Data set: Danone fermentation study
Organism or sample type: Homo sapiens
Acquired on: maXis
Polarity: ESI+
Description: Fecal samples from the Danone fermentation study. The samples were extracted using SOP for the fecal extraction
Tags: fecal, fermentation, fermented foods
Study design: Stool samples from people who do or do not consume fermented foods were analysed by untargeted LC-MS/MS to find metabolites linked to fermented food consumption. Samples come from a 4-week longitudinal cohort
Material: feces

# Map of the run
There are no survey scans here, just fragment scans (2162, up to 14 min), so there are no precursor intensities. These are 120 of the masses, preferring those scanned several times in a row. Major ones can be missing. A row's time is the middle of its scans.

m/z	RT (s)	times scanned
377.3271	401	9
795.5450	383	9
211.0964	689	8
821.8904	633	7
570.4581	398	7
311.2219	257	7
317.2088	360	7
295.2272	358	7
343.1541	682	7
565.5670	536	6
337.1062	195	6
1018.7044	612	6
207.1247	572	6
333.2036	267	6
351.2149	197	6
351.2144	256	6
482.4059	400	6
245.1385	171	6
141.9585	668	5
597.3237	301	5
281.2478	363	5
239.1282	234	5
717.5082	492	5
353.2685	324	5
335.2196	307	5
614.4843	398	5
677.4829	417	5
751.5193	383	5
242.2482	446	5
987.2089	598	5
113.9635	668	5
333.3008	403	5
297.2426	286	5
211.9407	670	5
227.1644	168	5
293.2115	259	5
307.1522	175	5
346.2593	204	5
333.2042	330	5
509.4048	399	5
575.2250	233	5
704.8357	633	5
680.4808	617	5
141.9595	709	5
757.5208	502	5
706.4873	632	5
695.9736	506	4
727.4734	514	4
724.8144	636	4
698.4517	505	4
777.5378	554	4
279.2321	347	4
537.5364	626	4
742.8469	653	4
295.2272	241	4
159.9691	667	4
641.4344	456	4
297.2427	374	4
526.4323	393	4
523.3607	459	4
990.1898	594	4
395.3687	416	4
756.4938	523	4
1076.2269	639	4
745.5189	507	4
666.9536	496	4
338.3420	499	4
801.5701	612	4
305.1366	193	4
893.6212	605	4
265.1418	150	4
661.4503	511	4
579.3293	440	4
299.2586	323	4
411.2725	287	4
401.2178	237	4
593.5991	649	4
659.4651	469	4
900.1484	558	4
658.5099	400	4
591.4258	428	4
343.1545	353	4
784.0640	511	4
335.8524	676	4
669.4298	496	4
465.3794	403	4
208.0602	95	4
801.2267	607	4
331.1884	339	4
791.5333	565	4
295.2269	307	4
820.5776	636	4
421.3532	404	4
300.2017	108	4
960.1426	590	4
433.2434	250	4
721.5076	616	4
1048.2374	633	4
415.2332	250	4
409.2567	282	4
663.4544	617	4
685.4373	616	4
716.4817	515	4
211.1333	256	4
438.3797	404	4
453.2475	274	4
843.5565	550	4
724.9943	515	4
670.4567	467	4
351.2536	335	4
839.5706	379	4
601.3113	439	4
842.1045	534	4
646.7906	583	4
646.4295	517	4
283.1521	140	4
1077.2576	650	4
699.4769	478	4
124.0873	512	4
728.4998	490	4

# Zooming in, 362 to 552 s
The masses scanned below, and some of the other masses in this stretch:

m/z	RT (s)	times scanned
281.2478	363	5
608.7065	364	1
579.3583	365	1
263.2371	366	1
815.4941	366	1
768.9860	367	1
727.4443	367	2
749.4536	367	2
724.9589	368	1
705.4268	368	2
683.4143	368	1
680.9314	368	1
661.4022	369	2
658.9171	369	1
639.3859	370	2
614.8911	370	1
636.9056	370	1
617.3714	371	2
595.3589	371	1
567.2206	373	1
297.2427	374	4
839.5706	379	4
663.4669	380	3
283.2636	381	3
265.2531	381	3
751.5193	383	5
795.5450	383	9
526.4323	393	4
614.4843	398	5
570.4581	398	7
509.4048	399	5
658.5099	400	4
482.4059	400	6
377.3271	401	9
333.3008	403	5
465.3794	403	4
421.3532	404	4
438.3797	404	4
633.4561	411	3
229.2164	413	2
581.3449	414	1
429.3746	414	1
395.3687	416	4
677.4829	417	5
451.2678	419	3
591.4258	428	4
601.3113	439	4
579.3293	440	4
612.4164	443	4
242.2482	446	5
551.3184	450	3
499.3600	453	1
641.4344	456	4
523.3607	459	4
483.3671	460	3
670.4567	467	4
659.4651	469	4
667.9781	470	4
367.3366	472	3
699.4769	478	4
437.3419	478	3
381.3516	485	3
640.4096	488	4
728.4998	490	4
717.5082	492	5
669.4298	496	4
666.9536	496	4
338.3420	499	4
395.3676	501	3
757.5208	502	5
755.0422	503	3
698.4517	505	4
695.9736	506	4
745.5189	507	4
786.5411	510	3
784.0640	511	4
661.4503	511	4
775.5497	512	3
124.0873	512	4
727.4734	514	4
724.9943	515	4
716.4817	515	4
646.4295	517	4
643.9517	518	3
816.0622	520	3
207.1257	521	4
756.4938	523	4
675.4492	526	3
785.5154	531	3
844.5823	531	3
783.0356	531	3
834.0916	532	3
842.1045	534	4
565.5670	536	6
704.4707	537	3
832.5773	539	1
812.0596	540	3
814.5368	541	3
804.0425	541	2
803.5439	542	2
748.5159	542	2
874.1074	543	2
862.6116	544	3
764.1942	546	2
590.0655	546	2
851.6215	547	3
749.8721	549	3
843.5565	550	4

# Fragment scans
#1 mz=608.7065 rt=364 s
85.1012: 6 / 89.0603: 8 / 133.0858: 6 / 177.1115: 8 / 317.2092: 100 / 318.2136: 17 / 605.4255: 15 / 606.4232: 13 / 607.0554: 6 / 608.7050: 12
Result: Low-mass fragments fit 89.0603 C4H9O2+, 85.1012 C6H13+.

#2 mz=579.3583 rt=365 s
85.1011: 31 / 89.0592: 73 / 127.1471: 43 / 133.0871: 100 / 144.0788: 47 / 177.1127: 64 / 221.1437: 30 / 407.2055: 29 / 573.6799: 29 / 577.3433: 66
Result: Low-mass fragments fit 127.1471 C9H19+, 89.0592 C4H9O2+, 85.1011 C6H13+. Often a marker: 89.0592 (polyethylene glycol unit); isomers are possible.

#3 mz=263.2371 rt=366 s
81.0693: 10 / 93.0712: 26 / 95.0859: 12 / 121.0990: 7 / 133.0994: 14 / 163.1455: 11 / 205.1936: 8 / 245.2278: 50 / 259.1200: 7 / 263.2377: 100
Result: Ion formula C18H31O+; adduct and structure open.

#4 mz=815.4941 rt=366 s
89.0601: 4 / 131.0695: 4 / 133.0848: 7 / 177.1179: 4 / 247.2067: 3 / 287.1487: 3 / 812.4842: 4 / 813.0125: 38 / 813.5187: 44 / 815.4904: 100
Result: Low-mass fragments fit 89.0601 C4H9O2+.

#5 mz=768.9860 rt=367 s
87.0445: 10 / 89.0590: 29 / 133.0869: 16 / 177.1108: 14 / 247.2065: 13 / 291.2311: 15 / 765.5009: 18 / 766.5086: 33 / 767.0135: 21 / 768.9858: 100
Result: Low-mass fragments fit 89.0590 C4H9O2+, 87.0445 C4H7O2+. Often a marker: 89.0590 (polyethylene glycol unit); isomers are possible.

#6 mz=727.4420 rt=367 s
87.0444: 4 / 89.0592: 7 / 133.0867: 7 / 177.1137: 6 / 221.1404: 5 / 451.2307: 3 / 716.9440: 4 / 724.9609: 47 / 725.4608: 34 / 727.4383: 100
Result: Low-mass fragments fit 89.0592 C4H9O2+, 87.0444 C4H7O2+.

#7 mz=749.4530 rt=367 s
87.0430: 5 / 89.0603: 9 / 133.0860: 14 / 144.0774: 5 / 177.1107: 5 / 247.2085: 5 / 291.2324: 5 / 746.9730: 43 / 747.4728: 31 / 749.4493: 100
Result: Low-mass fragments fit 89.0603 C4H9O2+, 87.0430 C4H7O2+. Often a marker: 89.0603 (polyethylene glycol unit); isomers are possible.

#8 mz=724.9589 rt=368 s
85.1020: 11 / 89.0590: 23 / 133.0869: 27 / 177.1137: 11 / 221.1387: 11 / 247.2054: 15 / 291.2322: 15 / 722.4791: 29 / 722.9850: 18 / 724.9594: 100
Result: Low-mass fragments fit 89.0590 C4H9O2+, 85.1020 C6H13+. Often a marker: 89.0590 (polyethylene glycol unit); isomers are possible.

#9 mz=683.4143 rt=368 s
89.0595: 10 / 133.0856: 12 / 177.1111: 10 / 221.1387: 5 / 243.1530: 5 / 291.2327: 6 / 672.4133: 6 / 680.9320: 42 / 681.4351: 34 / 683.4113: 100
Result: Low-mass fragments fit 89.0595 C4H9O2+. Often a marker: 89.0595 (polyethylene glycol unit); isomers are possible.

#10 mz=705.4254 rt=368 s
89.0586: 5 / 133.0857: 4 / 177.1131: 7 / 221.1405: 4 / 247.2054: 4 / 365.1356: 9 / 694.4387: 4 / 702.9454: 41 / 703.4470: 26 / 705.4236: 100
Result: Low-mass fragments fit 89.0586 C4H9O2+.

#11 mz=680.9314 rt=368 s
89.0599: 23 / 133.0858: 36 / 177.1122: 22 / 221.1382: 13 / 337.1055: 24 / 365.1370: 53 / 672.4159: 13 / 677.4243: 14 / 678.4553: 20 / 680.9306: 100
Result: Low-mass fragments fit 89.0599 C4H9O2+. Often a marker: 89.0599 (polyethylene glycol unit); isomers are possible.

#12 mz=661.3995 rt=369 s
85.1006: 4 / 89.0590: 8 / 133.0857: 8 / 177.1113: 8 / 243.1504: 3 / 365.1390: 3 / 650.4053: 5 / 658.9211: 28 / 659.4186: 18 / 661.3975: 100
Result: Best ion formula, uncertain: C30H61O15+.

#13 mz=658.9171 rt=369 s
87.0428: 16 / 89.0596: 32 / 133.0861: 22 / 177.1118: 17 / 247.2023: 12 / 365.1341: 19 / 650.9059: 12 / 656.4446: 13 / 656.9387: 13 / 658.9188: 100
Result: Low-mass fragments fit 89.0596 C4H9O2+, 87.0428 C4H7O2+. Often a marker: 89.0596 (polyethylene glycol unit); isomers are possible.

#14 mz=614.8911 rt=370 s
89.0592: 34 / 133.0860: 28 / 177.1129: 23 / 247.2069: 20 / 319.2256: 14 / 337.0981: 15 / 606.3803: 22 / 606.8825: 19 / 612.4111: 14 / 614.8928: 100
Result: Low-mass fragments fit 89.0592 C4H9O2+. Often a marker: 89.0592 (polyethylene glycol unit); isomers are possible.

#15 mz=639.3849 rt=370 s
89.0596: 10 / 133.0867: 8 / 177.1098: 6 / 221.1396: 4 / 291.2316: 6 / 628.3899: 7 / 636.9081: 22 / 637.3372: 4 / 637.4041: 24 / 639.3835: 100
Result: Low-mass fragments fit 89.0596 C4H9O2+. Often a marker: 89.0596 (polyethylene glycol unit); isomers are possible.

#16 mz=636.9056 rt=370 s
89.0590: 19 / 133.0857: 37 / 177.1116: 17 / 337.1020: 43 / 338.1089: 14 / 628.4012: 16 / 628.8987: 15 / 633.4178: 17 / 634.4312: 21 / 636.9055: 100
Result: Low-mass fragments fit 89.0590 C4H9O2+. Often a marker: 89.0590 (polyethylene glycol unit); isomers are possible.

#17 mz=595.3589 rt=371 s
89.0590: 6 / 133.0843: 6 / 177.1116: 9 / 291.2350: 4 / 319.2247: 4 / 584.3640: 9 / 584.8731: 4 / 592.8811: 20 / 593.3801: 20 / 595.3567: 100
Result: Low-mass fragments fit 89.0590 C4H9O2+. Often a marker: 89.0590 (polyethylene glycol unit); isomers are possible.

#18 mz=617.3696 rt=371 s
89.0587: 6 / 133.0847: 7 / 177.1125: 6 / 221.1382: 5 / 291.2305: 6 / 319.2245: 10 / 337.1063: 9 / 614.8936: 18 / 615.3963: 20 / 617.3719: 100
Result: Low-mass fragments fit 89.0587 C4H9O2+. Often a marker: 89.0587 (polyethylene glycol unit); isomers are possible.

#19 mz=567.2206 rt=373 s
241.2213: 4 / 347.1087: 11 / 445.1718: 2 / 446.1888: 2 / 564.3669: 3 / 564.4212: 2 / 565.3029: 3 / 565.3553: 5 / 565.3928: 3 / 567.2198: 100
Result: Best ion formula, uncertain: C29H36NaO10+. A better scan would help confirm this.

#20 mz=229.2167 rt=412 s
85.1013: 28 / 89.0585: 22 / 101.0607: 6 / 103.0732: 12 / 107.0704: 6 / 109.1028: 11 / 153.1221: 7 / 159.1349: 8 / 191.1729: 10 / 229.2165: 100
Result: C14H29O2+; most likely C14H28O2 as [M+H]+. No structure assigned.

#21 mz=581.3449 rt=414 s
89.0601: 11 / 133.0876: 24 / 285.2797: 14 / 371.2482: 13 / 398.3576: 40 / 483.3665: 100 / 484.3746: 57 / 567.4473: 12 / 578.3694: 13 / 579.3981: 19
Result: A weak lead: PA 25:1;O2, C28H53O10P, [M+H]+.
Annotated peaks:
  483.3665: C28H51O6+
  285.2797: C18H37O2+
  89.0601: C4H9O2+

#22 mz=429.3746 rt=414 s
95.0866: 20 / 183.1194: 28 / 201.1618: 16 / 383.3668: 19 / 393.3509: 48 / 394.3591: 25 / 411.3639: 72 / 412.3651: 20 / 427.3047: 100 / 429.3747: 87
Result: Best ion formula, uncertain: C29H49O2+.

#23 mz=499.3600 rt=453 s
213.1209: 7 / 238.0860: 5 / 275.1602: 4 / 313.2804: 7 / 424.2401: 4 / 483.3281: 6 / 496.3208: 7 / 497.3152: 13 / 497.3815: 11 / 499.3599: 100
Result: Not annotated.

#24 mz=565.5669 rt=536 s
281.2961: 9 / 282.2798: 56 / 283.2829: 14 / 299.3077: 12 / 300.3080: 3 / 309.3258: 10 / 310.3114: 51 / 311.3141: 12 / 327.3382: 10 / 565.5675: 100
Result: [M+H]+ of C36H72N2O2; probably N-[2-(hexadecanoylamino)ethyl]octadecanamide, CCCCCCCCCCCCCCCCCC(=O)NCCNC(=O)CCCCCCCCCCCCCCC or a near isomer. Class: Fatty Acyls.
Annotated peaks:
  565.5675: C36H73N2O2+ (precursor)
  327.3382: C20H43N2O+
  310.3114: C20H40NO+
  309.3258: C20H41N2+
  299.3077: C18H39N2O+
  282.2798: C18H36NO+
  281.2961: C18H37N2+

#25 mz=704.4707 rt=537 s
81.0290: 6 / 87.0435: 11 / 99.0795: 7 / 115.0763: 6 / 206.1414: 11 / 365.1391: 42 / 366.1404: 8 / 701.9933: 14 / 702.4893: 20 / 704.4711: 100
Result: Low-mass fragments fit 115.0763 C6H11O2+, 87.0435 C4H7O2+.

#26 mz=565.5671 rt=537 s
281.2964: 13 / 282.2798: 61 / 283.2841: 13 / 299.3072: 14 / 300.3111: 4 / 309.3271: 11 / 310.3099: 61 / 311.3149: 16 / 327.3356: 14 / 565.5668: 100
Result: [M+H]+ of C36H72N2O2; probably N-[2-(hexadecanoylamino)ethyl]octadecanamide, CCCCCCCCCCCCCCCCCC(=O)NCCNC(=O)CCCCCCCCCCCCCCC or a near isomer. Class: Fatty Acyls.
Annotated peaks:
  565.5668: C36H73N2O2+ (precursor)
  327.3356: C20H43N2O+
  310.3099: C20H40NO+
  309.3271: C20H41N2+
  299.3072: C18H39N2O+
  282.2798: C18H36NO+
  281.2964: C18H37N2+

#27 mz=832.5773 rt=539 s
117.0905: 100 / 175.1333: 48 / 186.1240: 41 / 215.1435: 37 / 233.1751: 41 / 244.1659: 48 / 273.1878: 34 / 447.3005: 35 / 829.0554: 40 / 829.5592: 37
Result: No confident match or formula.

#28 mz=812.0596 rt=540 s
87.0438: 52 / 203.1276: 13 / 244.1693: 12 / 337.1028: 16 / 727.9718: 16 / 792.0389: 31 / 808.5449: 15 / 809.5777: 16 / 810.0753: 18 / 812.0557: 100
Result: Low-mass fragments fit 87.0438 C4H7O2+.

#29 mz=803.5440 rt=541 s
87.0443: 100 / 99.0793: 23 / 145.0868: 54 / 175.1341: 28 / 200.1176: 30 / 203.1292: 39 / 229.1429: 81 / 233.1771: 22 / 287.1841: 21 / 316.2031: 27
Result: Best ion formula, uncertain: C48H76NaO8+. A better scan would help confirm this.
Annotated peaks:
  229.1429: C12H21O4+
  203.1292: C10H19O4+
  200.1176: C12H17NaO+•
  175.1341: C9H19O3+
  145.0868: C7H13O3+
  99.0793: C6H11O+
  87.0443: C4H7O2+

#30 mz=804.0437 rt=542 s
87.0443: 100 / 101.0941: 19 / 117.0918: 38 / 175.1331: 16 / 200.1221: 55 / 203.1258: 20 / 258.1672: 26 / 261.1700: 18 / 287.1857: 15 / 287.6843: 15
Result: Low-mass fragments fit 117.0918 C6H13O2+, 87.0443 C4H7O2+.

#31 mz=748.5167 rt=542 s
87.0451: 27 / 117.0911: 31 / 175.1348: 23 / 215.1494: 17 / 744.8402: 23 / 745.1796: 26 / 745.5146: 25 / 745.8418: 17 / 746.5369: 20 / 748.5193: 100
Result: Low-mass fragments fit 87.0451 C4H7O2+.

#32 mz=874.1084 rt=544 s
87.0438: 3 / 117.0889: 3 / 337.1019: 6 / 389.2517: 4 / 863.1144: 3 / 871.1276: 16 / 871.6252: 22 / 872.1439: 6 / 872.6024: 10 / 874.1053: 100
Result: Low-mass fragments fit 87.0438 C4H7O2+.

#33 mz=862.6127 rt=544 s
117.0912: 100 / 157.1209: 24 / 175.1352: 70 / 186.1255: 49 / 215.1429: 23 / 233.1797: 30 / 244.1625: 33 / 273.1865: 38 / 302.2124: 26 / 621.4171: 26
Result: No annotation.

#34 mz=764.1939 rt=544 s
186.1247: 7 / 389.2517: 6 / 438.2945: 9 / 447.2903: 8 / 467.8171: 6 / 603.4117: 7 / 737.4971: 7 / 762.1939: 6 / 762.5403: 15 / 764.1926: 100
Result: Not annotated.

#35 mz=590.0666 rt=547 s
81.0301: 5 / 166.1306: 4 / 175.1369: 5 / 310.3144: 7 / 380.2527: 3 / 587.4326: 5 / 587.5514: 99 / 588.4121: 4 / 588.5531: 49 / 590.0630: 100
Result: Reads as inorganic or metal-containing ion. A better scan would help confirm this.

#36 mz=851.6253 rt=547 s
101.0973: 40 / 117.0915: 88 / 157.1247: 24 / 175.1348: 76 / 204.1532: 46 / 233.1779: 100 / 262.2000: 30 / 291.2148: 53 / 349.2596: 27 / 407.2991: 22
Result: Low-mass fragments fit 101.0973 C6H13O+.

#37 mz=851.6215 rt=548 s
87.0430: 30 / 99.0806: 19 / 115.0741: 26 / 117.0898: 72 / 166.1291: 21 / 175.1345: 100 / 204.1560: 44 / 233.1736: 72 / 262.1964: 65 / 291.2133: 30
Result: Low-mass fragments fit 87.0430 C4H7O2+.

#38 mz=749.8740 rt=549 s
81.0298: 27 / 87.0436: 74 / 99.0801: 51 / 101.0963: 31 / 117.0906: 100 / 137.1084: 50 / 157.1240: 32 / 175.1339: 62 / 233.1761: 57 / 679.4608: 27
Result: Low-mass fragments fit 137.1084 C8H13N2+, 87.0436 C4H7O2+.

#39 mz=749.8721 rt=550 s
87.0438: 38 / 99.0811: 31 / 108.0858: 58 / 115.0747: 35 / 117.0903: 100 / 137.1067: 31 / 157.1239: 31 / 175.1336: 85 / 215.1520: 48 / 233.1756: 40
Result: Low-mass fragments fit 99.0811 C6H11O+, 87.0438 C4H7O2+.

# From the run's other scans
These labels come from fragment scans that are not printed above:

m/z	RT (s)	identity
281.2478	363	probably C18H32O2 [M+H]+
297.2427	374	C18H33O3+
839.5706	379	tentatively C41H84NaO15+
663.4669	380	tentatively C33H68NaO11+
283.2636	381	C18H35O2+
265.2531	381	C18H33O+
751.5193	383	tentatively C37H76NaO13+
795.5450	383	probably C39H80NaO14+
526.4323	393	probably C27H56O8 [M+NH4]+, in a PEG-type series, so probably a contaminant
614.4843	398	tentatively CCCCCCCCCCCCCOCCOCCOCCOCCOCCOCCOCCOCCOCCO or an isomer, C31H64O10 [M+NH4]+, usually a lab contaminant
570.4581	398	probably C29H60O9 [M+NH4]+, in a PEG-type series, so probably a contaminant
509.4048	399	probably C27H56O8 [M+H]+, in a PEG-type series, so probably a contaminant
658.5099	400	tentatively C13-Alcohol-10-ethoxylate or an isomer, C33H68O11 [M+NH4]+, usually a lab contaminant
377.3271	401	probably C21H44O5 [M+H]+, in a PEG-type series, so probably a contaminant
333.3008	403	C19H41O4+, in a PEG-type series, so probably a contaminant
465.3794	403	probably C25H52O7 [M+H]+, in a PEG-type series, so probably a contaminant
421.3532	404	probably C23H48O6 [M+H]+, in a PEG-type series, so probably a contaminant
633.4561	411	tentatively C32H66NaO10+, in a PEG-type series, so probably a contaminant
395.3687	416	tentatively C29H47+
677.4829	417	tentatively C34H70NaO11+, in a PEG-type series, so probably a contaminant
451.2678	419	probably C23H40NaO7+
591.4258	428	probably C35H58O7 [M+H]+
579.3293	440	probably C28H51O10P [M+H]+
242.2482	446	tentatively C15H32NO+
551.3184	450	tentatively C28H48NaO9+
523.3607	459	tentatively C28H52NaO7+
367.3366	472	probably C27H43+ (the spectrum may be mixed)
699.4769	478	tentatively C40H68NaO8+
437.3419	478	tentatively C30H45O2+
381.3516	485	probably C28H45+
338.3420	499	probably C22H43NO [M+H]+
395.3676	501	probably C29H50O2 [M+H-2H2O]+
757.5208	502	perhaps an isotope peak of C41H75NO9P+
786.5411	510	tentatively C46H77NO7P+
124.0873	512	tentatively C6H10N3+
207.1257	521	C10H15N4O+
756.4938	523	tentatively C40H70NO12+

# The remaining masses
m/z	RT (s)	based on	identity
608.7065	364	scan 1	unknown
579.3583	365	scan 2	unknown
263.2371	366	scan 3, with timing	probably [M+H-H2O]+ of the molecule that gives 281.2478 (C18H32O2)
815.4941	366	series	likely an ethoxylated polymer, one of a series 44.026 Da apart in neutral mass
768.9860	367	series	likely an ethoxylated polymer, one of a series 44.026 Da apart in neutral mass
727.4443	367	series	likely an ethoxylated polymer, one of a series 44.026 Da apart in neutral mass
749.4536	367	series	likely an ethoxylated polymer, one of a series 44.026 Da apart in neutral mass
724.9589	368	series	likely an ethoxylated polymer, one of a series 44.026 Da apart in neutral mass
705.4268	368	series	likely an ethoxylated polymer, one of a series 44.026 Da apart in neutral mass
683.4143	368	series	likely an ethoxylated polymer, one of a series 44.026 Da apart in neutral mass
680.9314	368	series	likely an ethoxylated polymer, one of a series 44.026 Da apart in neutral mass
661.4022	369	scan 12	tentatively C30H61O15+, in a PEG-type series, so probably a contaminant
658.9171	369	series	likely an ethoxylated polymer, one of a series 44.026 Da apart in neutral mass
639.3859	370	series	likely an ethoxylated polymer, one of a series 44.026 Da apart in neutral mass
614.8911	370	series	likely an ethoxylated polymer, one of a series 44.026 Da apart in neutral mass
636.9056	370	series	likely an ethoxylated polymer, one of a series 44.026 Da apart in neutral mass
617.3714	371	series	likely an ethoxylated polymer, one of a series 44.026 Da apart in neutral mass
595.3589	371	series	likely an ethoxylated polymer, one of a series 44.026 Da apart in neutral mass
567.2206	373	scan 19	tentatively C29H36NaO10+
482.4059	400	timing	probably [M+NH4]+ of the molecule that gives 465.3794 (C25H52O7), in a PEG-type series, so probably a contaminant
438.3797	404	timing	probably [M+NH4]+ of the molecule that gives 421.3532 (C23H48O6), in a PEG-type series, so probably a contaminant
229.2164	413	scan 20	probably C14H28O2 [M+H]+
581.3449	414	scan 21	tentatively PA 25:1;O2, C28H53O10P [M+H]+
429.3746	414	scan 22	tentatively C29H49O2+
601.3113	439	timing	probably [M+Na]+ of the molecule that gives 579.3293 (C28H51O10P)
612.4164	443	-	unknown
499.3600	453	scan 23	unknown
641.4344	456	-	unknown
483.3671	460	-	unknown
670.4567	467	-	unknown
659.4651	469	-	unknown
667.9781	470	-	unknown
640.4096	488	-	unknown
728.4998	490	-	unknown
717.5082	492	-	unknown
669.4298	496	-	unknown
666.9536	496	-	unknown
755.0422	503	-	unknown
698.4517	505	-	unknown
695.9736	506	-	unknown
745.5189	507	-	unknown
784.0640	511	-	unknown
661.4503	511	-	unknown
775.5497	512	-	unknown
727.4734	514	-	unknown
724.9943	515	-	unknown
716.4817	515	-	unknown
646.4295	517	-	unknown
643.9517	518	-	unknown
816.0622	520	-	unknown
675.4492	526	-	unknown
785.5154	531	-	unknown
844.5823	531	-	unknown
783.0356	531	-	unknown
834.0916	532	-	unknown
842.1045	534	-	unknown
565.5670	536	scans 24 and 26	likely N-[2-(hexadecanoylamino)ethyl]octadecanamide or an isomer, C36H72N2O2 [M+H]+, usually a lab contaminant
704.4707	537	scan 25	unknown
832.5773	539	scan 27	unknown
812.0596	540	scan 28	unknown
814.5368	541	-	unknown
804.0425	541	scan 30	unknown
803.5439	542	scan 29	tentatively C48H76NaO8+
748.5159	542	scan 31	unknown
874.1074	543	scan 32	unknown
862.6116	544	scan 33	unknown
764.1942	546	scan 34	unknown
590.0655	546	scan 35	probably an inorganic or metal-containing ion
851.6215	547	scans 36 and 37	unknown
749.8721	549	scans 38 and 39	unknown
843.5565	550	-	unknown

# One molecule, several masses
- At 363 s, 2 masses probably come from one molecule, C18H32O2: 281.2478 [M+H]+ and 263.2371 [M+H-H2O]+.
- At 403 s, 2 masses probably come from one molecule, C25H52O7, in a PEG-type series, so probably a contaminant: 465.3794 [M+H]+ and 482.4059 [M+NH4]+.
- At 404 s, 2 masses probably come from one molecule, C23H48O6, in a PEG-type series, so probably a contaminant: 421.3532 [M+H]+ and 438.3797 [M+NH4]+.
- At 440 s, 2 masses probably come from one molecule, C28H51O10P: 579.3293 [M+H]+ and 601.3113 [M+Na]+.